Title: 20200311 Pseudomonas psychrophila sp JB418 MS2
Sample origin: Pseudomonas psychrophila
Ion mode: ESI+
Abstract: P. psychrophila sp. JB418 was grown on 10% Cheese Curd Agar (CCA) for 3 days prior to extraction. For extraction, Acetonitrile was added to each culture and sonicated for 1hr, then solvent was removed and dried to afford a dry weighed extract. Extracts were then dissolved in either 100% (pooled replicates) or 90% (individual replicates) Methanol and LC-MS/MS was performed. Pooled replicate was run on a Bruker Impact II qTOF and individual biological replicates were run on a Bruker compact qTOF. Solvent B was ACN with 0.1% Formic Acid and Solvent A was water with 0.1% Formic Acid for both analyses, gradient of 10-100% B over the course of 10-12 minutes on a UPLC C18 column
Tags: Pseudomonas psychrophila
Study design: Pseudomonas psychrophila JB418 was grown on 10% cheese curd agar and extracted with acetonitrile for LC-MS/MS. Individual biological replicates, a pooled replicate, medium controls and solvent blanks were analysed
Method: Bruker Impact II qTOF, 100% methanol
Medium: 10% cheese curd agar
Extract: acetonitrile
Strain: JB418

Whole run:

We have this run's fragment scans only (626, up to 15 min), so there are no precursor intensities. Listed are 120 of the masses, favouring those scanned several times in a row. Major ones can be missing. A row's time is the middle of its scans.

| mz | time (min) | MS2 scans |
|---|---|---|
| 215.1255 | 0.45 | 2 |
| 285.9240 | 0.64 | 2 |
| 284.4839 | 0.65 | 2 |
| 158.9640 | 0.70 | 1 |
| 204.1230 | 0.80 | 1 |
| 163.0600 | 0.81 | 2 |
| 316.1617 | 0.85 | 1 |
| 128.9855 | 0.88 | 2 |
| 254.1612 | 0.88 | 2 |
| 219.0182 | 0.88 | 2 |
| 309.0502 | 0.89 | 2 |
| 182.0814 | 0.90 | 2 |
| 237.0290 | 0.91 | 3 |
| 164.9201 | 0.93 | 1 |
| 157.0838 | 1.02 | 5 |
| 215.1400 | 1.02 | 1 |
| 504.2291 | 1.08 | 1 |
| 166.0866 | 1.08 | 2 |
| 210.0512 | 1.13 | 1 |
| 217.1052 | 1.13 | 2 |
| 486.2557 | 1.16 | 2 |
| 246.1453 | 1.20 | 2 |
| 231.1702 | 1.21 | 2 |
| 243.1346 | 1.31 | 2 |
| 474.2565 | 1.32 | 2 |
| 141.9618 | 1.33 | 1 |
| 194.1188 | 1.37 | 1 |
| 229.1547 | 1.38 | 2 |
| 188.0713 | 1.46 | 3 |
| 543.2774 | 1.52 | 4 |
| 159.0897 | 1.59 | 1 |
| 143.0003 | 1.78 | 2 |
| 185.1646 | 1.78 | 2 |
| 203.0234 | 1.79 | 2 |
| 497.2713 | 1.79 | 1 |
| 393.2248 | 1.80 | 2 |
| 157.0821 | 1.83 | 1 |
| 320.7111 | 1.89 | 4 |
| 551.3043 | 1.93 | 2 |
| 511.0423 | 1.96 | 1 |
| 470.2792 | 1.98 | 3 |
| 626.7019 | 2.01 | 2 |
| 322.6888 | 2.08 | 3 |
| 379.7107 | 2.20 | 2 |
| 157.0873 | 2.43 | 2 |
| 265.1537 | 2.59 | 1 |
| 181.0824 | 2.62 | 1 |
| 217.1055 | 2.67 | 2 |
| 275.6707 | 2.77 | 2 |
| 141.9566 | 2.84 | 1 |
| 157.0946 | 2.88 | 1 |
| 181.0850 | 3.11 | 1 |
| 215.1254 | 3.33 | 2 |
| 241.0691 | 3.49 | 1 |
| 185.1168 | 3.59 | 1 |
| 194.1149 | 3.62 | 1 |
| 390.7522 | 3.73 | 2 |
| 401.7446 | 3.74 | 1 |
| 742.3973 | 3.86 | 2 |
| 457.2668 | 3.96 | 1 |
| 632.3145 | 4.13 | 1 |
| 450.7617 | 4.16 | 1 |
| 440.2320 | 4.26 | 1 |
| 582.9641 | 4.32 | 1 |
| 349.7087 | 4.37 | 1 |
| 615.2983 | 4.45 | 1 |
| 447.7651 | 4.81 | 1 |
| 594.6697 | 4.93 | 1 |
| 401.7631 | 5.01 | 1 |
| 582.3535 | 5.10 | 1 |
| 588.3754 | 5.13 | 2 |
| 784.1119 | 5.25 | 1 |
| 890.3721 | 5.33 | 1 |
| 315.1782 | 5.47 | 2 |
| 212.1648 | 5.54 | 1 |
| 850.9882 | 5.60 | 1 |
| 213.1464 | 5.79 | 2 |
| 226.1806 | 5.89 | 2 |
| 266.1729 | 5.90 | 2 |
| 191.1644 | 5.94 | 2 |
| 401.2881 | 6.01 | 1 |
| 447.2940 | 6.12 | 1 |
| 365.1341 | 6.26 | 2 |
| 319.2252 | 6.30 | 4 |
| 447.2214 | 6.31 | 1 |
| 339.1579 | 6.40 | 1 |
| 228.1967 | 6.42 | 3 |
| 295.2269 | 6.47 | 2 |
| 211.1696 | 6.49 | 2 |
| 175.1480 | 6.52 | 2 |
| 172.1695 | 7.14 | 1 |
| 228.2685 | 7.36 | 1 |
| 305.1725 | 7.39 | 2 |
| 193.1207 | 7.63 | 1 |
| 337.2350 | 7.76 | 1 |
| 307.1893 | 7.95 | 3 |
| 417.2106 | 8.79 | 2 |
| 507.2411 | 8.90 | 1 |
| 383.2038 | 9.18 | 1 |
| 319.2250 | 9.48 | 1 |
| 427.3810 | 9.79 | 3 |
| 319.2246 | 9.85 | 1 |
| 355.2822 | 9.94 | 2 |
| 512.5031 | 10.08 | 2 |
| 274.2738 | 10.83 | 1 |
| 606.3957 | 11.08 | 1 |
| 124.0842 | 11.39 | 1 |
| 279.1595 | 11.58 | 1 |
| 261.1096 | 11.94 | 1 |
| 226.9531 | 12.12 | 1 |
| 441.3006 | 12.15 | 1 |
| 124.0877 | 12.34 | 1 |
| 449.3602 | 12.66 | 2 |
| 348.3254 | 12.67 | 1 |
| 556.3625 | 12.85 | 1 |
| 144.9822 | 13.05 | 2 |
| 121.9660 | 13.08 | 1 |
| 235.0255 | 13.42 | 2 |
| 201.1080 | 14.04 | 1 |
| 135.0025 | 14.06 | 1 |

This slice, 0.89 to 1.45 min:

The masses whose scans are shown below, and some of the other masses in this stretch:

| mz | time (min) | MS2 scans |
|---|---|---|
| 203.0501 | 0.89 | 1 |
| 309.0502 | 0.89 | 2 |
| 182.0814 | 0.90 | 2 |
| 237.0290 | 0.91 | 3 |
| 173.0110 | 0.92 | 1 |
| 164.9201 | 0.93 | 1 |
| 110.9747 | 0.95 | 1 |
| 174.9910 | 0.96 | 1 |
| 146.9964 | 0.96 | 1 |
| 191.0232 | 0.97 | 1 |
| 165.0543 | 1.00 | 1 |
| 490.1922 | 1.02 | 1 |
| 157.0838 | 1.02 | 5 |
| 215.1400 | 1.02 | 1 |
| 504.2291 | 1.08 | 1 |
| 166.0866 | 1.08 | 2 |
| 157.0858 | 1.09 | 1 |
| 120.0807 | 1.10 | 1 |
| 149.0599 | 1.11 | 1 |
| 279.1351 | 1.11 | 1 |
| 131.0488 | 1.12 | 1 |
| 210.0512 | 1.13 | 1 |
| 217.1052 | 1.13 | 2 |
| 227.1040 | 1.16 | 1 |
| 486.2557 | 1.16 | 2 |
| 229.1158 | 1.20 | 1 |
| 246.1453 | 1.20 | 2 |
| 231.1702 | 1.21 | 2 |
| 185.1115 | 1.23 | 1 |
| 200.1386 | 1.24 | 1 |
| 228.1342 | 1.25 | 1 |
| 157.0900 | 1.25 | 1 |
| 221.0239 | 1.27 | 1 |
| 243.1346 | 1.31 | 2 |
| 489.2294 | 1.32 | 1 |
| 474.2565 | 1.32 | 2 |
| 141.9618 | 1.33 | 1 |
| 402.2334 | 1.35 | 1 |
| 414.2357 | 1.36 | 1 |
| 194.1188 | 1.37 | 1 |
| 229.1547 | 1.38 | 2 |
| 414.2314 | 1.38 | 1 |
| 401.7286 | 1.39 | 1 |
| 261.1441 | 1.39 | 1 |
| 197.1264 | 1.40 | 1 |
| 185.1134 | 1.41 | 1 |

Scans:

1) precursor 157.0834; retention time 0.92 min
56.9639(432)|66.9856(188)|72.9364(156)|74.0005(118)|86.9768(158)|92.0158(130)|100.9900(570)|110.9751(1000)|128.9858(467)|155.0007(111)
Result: No annotation.

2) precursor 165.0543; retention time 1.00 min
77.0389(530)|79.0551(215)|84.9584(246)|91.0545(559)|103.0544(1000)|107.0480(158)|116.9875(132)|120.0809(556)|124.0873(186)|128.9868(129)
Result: Losses from the precursor: C2H2O3 to 91.0545. Low-mass fragments fit 103.0544 C8H7+, 91.0545 C7H7+, 79.0551 C6H7+, 77.0389 C6H5+. Commonly read as 91.0545 (benzyl or tropylium), though other structures fit.

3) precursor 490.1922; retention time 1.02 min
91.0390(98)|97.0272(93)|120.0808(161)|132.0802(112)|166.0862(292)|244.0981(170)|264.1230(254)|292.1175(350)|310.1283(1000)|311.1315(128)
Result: The ion is C21H32NO12+. Class: Carboxylic acids and derivatives.
Annotated peaks:
- 310.1283 C15H20NO6+ (loss of C6H12O6)
- 292.1175 C15H18NO5+ (loss of C6H14O7)
- 264.1230 C14H18NO4+
- 244.0981 C14H14NO3+
- 166.0862 C9H12NO2+
- 132.0802 C9H10N+
- 120.0808 C8H10N+
- 97.0272 C5H5O2+
- 91.0390 C3H7O3+

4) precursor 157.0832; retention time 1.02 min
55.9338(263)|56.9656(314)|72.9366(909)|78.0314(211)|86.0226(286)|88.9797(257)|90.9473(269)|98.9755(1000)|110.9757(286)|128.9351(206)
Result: Low-mass fragments fit 86.0226 C3H4NO2+.

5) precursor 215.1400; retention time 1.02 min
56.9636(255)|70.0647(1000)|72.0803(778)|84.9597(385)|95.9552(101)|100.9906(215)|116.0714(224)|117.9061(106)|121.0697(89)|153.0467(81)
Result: Ion formula probably C10H19N2O3+.
Annotated peaks:
- 116.0714 C5H10NO2+ (loss of C5H9NO)
- 72.0803 C4H10N+ (loss of C6H9NO3)
- 70.0647 C4H8N+ (loss of C6H11NO3)

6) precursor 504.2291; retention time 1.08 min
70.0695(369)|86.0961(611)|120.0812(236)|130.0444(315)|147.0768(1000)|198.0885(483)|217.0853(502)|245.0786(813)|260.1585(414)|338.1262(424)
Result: Low-mass fragments fit 120.0812 C8H10N+, 86.0961 C5H12N+. Commonly read as 120.0812 (phenylalanine immonium), 86.0961 (leucine or isoleucine immonium), though other structures fit.

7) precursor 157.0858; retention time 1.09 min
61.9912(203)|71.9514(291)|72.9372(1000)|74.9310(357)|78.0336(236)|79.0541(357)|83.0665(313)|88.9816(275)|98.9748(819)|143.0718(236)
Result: Low-mass fragments fit 79.0541 C6H7+, 78.0336 C5H4N+.

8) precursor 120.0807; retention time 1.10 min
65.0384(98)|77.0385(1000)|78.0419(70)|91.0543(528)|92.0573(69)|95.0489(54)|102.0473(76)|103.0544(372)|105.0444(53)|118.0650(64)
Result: The ion is C8H10N+.
Annotated peaks:
- 103.0544 C8H7+ (loss of NH3)
- 91.0543 C7H7+ (loss of CH3N)
- 77.0385 C6H5+ (loss of C2H5N)
- 65.0384 C5H5+ (loss of C3H5N)

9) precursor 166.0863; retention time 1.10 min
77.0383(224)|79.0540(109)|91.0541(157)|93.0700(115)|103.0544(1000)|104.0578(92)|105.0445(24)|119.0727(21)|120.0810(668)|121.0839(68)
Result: Putatively Phenylalanine (C9H11NO2, [M+H]+): NC(Cc1ccccc1)C(=O)O Regioisomers cannot be ruled out by MS2.
Annotated peaks:
- 120.0810 C8H10N+ phenylalanine immonium
- 103.0544 C8H7+ (loss of CH5NO2)
- 93.0700 C7H9+ from *Cc1ccccc1
- 91.0541 C7H7+ benzyl/tropylium
- 79.0540 C6H7+ from *c1ccccc1
- 77.0383 C6H5+ phenyl

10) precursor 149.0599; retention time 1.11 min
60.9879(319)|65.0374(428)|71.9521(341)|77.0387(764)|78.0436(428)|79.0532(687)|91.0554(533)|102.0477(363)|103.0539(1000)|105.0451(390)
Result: The ion is C9H9O2+. Much of the strong signal is not assigned to this ion.

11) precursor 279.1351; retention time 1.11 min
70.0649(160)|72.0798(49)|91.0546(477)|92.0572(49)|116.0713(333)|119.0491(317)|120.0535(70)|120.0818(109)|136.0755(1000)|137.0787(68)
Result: Level 3: C14H18N2O4 | [M+H]+ | tyrosyl-proline or isomer | NC(Cc1ccc(O)cc1)C(=O)N1CCCC1C(=O)O. Class: Organic acids and derivatives > Carboxylic acids and derivatives.
Annotated peaks:
- 136.0755 C8H10NO+ (loss of C6H9NO3)
- 119.0491 C8H7O+ (loss of C6H12N2O3)
- 116.0713 C5H10NO2+ (loss of C9H9NO2)
- 91.0546 C7H7+ (loss of C7H12N2O4)
- 70.0649 C4H8N+

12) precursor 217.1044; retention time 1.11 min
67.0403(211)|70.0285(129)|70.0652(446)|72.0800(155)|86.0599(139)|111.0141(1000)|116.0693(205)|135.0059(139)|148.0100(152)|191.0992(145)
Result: Low-mass fragments fit 86.0599 C4H8NO+, 72.0800 C4H10N+, 70.0652 C4H8N+, 70.0285 C3H4NO+. Commonly read as 70.0652 (proline immonium), though other structures fit.

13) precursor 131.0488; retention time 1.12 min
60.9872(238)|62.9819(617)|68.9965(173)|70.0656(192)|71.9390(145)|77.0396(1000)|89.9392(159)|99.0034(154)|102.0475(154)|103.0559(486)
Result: Low-mass fragments fit 77.0396 C6H5+, 70.0656 C4H8N+. Commonly read as 70.0656 (proline immonium), though other structures fit.

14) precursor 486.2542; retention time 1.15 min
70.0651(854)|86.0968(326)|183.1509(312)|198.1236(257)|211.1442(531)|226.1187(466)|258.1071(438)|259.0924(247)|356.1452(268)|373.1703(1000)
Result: C21H36N5O8+; most likely C21H35N5O8 as [M+H]+. No structure assigned. Class: Polypeptides.
Annotated peaks:
- 373.1703 C15H25N4O7+ (loss of C6H11NO)
- 356.1452 C15H22N3O7+ (loss of C6H14N2O)
- 259.0924 C10H15N2O6+
- 258.1071 C10H16N3O5+
- 226.1187 C10H16N3O3+
- 211.1442 C11H19N2O2+
- 198.1236 C9H16N3O2+
- 86.0968 C5H12N+
- 70.0651 C4H8N+
Candidates for C21H35N5O8 [M+H]+, with the chance of each:
- CCC(C)C(N)C(=O)N1CCCC1C(=O)NC(CCC(N)=O)C(=O)NC(CCC(=O)O)C(=O)O (in silico) (7%)
- CC(C)CC(N)C(=O)N1CCCC1C(=O)NC(CCC(N)=O)C(=O)NC(CCC(=O)O)C(=O)O (in silico) (3%)
- something else (90%)

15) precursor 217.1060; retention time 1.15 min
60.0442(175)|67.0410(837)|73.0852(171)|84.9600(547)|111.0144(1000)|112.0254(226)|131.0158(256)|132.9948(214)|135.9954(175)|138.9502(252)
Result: Low-mass fragments fit 60.0442 C2H6NO+.

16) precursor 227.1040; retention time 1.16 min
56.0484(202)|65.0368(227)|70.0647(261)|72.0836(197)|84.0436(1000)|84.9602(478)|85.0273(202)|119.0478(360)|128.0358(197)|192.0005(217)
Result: Low-mass fragments fit 70.0647 C4H8N+, 56.0484 C3H6N+. Commonly read as 70.0647 (proline immonium), though other structures fit.

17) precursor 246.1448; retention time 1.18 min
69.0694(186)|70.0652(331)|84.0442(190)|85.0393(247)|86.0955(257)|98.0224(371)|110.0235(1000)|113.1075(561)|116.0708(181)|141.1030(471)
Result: Low-mass fragments fit 141.1030 C7H13N2O+, 116.0708 C5H10NO2+, 113.1075 C6H13N2+, 110.0235 C5H4NO2+, 86.0955 C5H12N+, 85.0393 C3H5N2O+, 84.0442 C4H6NO+, 70.0652 C4H8N+, 69.0694 C5H9+. Commonly read as 86.0955 (leucine or isoleucine immonium), 84.0442 (glutamate or glutamine fragment), 70.0652 (proline immonium), though other structures fit. Formula candidates: C10H20N3O4+, score 0.28.

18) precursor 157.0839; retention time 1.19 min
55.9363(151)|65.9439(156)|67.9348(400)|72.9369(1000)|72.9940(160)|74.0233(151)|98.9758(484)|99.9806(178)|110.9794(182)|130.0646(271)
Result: No annotation.

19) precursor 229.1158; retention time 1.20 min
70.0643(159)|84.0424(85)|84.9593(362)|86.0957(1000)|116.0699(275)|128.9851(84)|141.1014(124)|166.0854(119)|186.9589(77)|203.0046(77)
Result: Low-mass fragments fit 116.0699 C5H10NO2+, 86.0957 C5H12N+, 70.0643 C4H8N+. Commonly read as 86.0957 (leucine or isoleucine immonium), 70.0643 (proline immonium), though other structures fit.

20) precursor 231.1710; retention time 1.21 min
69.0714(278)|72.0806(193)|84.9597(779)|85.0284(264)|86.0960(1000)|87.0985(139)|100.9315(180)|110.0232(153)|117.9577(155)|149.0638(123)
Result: The ion is C11H23N2O3+. A better scan would help confirm this. Much of the strong signal is not assigned to this ion.

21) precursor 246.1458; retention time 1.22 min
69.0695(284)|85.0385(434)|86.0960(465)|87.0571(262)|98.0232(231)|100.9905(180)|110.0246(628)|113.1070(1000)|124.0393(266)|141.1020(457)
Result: Low-mass fragments fit 113.1070 C6H13N2+, 110.0246 C5H4NO2+, 98.0232 C4H4NO2+, 86.0960 C5H12N+, 69.0695 C5H9+. Commonly read as 86.0960 (leucine or isoleucine immonium), though other structures fit. Formula candidates: C10H20N3O4+, score 0.12.

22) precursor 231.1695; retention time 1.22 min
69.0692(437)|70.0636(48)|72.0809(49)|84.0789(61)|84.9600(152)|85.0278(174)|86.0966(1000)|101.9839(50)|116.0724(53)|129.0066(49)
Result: C11H23N2O3+; most likely C11H22N2O3 as [M+H]+. No structure assigned. Class: Carboxylic acids and derivatives.
Annotated peaks:
- 86.0966 C5H12N+ (loss of C6H11NO3)
- 85.0278 C4H5O2+ (loss of C7H18N2O)
- 72.0809 C4H10N+ (loss of C7H13NO3)
- 69.0692 C5H9+ (loss of C6H14N2O3)
Candidates for C11H22N2O3 [M+H]+, with the chance of each:
- Leucylvaline, CC(C)CC(N)C(=O)NC(C(=O)O)C(C)C (10%)
- H-Ile-Val-OH, CCC(C)C(N)C(=O)NC(C(=O)O)C(C)C (8%)
- something else (82%)

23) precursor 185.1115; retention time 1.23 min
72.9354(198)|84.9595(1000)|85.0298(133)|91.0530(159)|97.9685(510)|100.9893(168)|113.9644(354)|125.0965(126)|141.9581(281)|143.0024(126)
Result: Not annotated.

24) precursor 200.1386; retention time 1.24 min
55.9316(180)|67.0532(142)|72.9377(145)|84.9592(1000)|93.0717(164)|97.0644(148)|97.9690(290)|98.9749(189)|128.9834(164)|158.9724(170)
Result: Not annotated.

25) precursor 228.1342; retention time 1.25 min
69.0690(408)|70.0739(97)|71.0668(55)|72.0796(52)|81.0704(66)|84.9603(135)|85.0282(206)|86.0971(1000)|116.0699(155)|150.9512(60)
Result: Ion formula probably C10H18N3O3+.
Annotated peaks:
- 116.0699 C5H10NO2+ (loss of C5H8N2O)
- 86.0971 C5H12N+ (loss of C5H6N2O3)
- 85.0282 C4H5O2+ (loss of C6H13N3O)
- 81.0704 C6H9+ (loss of C4H9N3O3)
- 69.0690 C5H9+ (loss of C5H9N3O3)

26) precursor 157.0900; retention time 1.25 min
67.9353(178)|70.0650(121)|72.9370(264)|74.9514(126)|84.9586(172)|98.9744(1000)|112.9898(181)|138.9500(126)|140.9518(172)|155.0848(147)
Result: Not annotated.

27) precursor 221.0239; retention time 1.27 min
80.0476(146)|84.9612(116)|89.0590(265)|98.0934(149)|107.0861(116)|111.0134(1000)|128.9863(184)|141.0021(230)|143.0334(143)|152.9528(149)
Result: The ion at 111.0134 would be the monomer if this is a proton-bound dimer. Low-mass fragments fit 89.0590 C4H9O2+. Commonly read as 89.0590 (polyethylene glycol unit), though other structures fit.

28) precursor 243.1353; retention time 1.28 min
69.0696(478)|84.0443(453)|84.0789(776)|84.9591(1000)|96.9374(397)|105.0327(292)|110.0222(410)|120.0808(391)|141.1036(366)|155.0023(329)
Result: Ion formula probably C11H19N2O4+. A better scan would help confirm this. Much of the strong signal is not assigned to this ion.

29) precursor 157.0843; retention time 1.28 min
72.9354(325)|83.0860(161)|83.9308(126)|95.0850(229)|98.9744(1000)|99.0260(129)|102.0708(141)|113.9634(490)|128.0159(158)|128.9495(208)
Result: Low-mass fragments fit 95.0850 C7H11+.

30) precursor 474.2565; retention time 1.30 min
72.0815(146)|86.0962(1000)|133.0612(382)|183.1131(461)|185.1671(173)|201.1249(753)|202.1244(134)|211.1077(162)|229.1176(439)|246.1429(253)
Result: C20H36N5O8+; most likely C20H35N5O8 as [M+H]+. No structure assigned.
Annotated peaks:
- 229.1176 C10H17N2O4+
- 211.1077 C10H15N2O3+
- 201.1249 C12H15N3+•
- 183.1131 C9H15N2O2+
- 133.0612 C4H9N2O3+
- 86.0962 C5H12N+
- 72.0815 C4H10N+
Candidates for C20H35N5O8 [M+H]+, with the chance of each:
- CC(C)CC(NC(=O)C(NC(=O)C(N)CCC(=O)O)C(C)C)C(=O)NC(CC(N)=O)C(=O)O (in silico) (18%)
- CCC(C)C(NC(=O)C(NC(=O)C(N)CCC(=O)O)C(C)C)C(=O)NC(CC(N)=O)C(=O)O (in silico) (4%)
- something else (78%)

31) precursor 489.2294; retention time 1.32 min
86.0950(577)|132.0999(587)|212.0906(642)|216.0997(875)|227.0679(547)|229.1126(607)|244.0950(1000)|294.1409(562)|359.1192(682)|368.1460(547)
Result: Tentatively CCC(C)C(NC(=O)C(CC(N)=O)NC(=O)C(CCC(=O)O)NC(=O)C(N)CC(N)=O)C(=O)O or a related isomer (C19H32N6O9, [M+H]+).
Annotated peaks:
- 368.1460 C16H22N3O7+ (loss of C3H11N3O2)
- 359.1192 C13H19N4O8+ (loss of C6H14N2O)
- 294.1409 C9H20N5O6+ (loss of C10H13NO3)
- 229.1126 C5H17N4O6+
- 227.0679 C10H7N6O+
- 212.0906 C10H14NO4+
Candidates for C19H32N6O9 [M+H]+, with the chance of each:
- CCC(C)C(NC(=O)C(CC(N)=O)NC(=O)C(CCC(=O)O)NC(=O)C(N)CC(N)=O)C(=O)O (25%)
- CC(C)CC(NC(=O)C(CC(N)=O)NC(=O)C(CCC(=O)O)NC(=O)C(N)CC(N)=O)C(=O)O (in silico) (8%)
- something else (67%)

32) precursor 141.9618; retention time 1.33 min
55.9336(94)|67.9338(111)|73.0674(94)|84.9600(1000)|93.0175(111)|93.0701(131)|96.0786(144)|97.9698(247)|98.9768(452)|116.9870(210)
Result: Not annotated.

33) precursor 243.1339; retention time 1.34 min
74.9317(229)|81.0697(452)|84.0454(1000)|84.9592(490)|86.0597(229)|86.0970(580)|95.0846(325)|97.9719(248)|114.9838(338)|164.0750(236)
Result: C11H19N2O4+; most likely C11H18N2O4 as [M+H]+. No structure assigned. Much of the strong signal is not assigned to this ion.

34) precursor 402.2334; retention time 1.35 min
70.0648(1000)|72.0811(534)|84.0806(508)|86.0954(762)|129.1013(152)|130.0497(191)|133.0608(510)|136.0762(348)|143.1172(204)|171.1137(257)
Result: Low-mass fragments fit 136.0762 C8H10NO+, 130.0497 C5H8NO3+, 86.0954 C5H12N+, 84.0806 C5H10N+, 72.0811 C4H10N+, 70.0648 C4H8N+. Commonly read as 136.0762 (tyrosine immonium), 86.0954 (leucine or isoleucine immonium), 84.0806 (lysine or pipecolate immonium), though other structures fit.

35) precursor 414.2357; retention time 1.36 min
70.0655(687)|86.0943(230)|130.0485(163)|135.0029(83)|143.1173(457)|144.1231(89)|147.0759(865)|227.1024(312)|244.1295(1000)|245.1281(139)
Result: C18H32N5O6+; most likely C18H31N5O6 as [M+H]+. No structure assigned. Class: Polypeptides.
Annotated peaks:
- 244.1295 C10H18N3O4+ (loss of C8H14N2O2)
- 227.1024 C10H15N2O4+ (loss of C8H17N3O2)
- 147.0759 C5H11N2O3+
- 143.1173 C7H15N2O+
- 135.0029 C2H3N2O5+
- 70.0655 C4H8N+
Candidates for C18H31N5O6 [M+H]+, with the chance of each:
- CC(C)CC(NC(=O)CN)C(=O)N1CCCC1C(=O)NC(CCC(N)=O)C(=O)O (in silico) (6%)
- CCC(C)C(NC(=O)CN)C(=O)N1CCCC1C(=O)NC(CCC(N)=O)C(=O)O (in silico) (5%)
- something else (89%)

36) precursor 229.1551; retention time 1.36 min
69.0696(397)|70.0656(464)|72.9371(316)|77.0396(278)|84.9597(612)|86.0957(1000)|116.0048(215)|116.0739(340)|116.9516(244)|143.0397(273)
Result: Ion formula probably C11H21N2O3+. Much of the strong signal is not assigned to this ion.

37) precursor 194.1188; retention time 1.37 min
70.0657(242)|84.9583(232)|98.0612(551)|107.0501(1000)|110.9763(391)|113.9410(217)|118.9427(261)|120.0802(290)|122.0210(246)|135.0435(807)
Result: Ion formula probably C11H16NO2+. Much of the strong signal is not assigned to this ion.

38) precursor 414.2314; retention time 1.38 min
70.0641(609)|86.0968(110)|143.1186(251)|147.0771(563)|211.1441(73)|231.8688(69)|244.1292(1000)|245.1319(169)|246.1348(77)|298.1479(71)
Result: Low-mass fragments fit 143.1186 C7H15N2O+, 86.0968 C5H12N+, 70.0641 C4H8N+. Commonly read as 70.0641 (proline immonium), though other structures fit.

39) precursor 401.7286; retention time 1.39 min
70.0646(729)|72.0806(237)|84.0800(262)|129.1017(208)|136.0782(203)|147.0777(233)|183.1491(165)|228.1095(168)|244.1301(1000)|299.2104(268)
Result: Low-mass fragments fit 84.0800 C5H10N+, 72.0806 C4H10N+, 70.0646 C4H8N+. Commonly read as 84.0800 (lysine or pipecolate immonium), 70.0646 (proline immonium), though other structures fit.

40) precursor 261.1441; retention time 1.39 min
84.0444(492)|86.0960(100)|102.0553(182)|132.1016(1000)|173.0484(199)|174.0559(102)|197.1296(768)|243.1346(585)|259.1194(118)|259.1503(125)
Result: C11H21N2O5+; most likely C11H20N2O5 as [M+H]+. No structure assigned. Class: Carboxylic acids and derivatives.
Annotated peaks:
- 243.1346 C11H19N2O4+ (loss of H2O)
- 197.1296 C10H17N2O2+ (loss of CH2O2 + H2O)
- 132.1016 C6H14NO2+ (loss of C5H7NO3)
- 102.0553 C4H8NO2+ (loss of C7H13NO3)
- 86.0960 C5H12N+ (loss of C6H9NO5)
- 84.0444 C4H6NO+ (loss of C7H15NO4)

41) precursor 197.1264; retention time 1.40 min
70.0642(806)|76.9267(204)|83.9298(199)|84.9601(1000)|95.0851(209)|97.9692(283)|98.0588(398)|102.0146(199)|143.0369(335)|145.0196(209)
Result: Low-mass fragments fit 95.0851 C7H11+, 70.0642 C4H8N+. Commonly read as 70.0642 (proline immonium), though other structures fit.

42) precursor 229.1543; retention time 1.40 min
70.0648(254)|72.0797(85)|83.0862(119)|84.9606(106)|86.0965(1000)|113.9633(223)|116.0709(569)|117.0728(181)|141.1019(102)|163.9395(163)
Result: C11H21N2O3+; most likely C11H20N2O3 as [M+H]+. No structure assigned. Class: Carboxylic acids and derivatives.
Annotated peaks:
- 141.1019 C7H13N2O+ (loss of C4H8O2)
- 116.0709 C5H10NO2+ (loss of C6H11NO)
- 86.0965 C5H12N+ (loss of C6H9NO3)
- 83.0862 C6H11+ (loss of C5H10N2O3)
- 72.0797 C4H10N+ (loss of C7H11NO3)
- 70.0648 C4H8N+ (loss of C7H13NO3)
Candidates for C11H20N2O3 [M+H]+, with the chance of each:
- Leucylproline, CC(C)CC(N)C(=O)N1CCCC1C(=O)O (14%)
- H-Ile-Pro-OH, CCC(C)C(N)C(=O)N1CCCC1C(=O)O (4%)
- something else (82%)

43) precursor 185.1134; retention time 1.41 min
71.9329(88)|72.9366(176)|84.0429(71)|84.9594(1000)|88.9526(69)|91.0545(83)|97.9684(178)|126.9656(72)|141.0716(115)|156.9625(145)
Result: No annotation.

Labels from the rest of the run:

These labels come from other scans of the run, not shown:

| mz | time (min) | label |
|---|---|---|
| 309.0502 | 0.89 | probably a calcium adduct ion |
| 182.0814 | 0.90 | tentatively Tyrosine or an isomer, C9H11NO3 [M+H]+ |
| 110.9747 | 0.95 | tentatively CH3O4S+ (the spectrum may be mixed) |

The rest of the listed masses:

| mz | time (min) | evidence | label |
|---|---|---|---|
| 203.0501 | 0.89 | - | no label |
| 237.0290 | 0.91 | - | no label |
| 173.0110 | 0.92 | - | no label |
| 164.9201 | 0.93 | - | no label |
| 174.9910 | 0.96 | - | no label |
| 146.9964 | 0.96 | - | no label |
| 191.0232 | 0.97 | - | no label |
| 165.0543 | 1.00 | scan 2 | no label |
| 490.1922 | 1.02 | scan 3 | C21H32NO12+ |
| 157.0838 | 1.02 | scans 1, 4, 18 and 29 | no label |
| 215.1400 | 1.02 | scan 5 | tentatively C10H19N2O3+ |
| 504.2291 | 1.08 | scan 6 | no label |
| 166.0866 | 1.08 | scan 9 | putatively Phenylalanine, C9H11NO2 [M+H]+ |
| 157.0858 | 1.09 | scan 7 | no label |
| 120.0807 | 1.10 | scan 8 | C8H10N+ |
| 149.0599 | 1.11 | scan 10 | probably C9H9O2+ (the spectrum may be mixed) |
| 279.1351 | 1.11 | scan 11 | tentatively tyrosyl-proline or an isomer, C14H18N2O4 [M+H]+ |
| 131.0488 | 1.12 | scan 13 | no label |
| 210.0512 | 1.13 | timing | probably [M+2Na-H]+ of the molecule that gives 166.0866 (putatively Phenylalanine) |
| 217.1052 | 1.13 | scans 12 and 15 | no label |
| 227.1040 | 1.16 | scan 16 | no label |
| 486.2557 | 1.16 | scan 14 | probably C21H35N5O8 [M+H]+ |
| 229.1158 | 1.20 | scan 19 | no label |
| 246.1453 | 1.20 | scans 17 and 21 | no label |
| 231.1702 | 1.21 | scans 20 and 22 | probably C11H22N2O3 [M+H]+ |
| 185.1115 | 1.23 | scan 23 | no label |
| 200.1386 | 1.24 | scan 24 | no label |
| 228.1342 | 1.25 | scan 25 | tentatively C10H18N3O3+ |
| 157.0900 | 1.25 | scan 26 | no label |
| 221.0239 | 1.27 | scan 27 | no label |
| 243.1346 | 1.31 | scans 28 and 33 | probably C11H18N2O4 [M+H]+ (the spectrum may be mixed) |
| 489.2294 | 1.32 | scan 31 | tentatively CCC(C)C(NC(=O)C(CC(N)=O)NC(=O)C(CCC(=O)O)NC(=O)C(N)CC(N)=O)C(=O)O or an isomer, C19H32N6O9 [M+H]+ |
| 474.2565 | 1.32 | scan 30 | probably C20H35N5O8 [M+H]+ |
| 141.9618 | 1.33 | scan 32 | no label |
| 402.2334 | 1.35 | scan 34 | no label |
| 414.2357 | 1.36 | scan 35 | probably C18H31N5O6 [M+H]+ |
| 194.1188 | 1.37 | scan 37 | tentatively C11H16NO2+ (the spectrum may be mixed) |
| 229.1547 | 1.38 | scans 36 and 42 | probably C11H20N2O3 [M+H]+ |
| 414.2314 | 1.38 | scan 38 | no label |
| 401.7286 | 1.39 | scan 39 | no label |
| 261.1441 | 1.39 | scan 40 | probably C11H20N2O5 [M+H]+ |
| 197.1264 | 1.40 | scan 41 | no label |
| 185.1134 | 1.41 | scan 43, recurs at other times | no label (perhaps background, or a peak's tail) |

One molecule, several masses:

- At 1.08 min, 2 masses probably come from one molecule, putatively Phenylalanine (C9H11NO2): 166.0866 [M+H]+ and 210.0512 [M+2Na-H]+.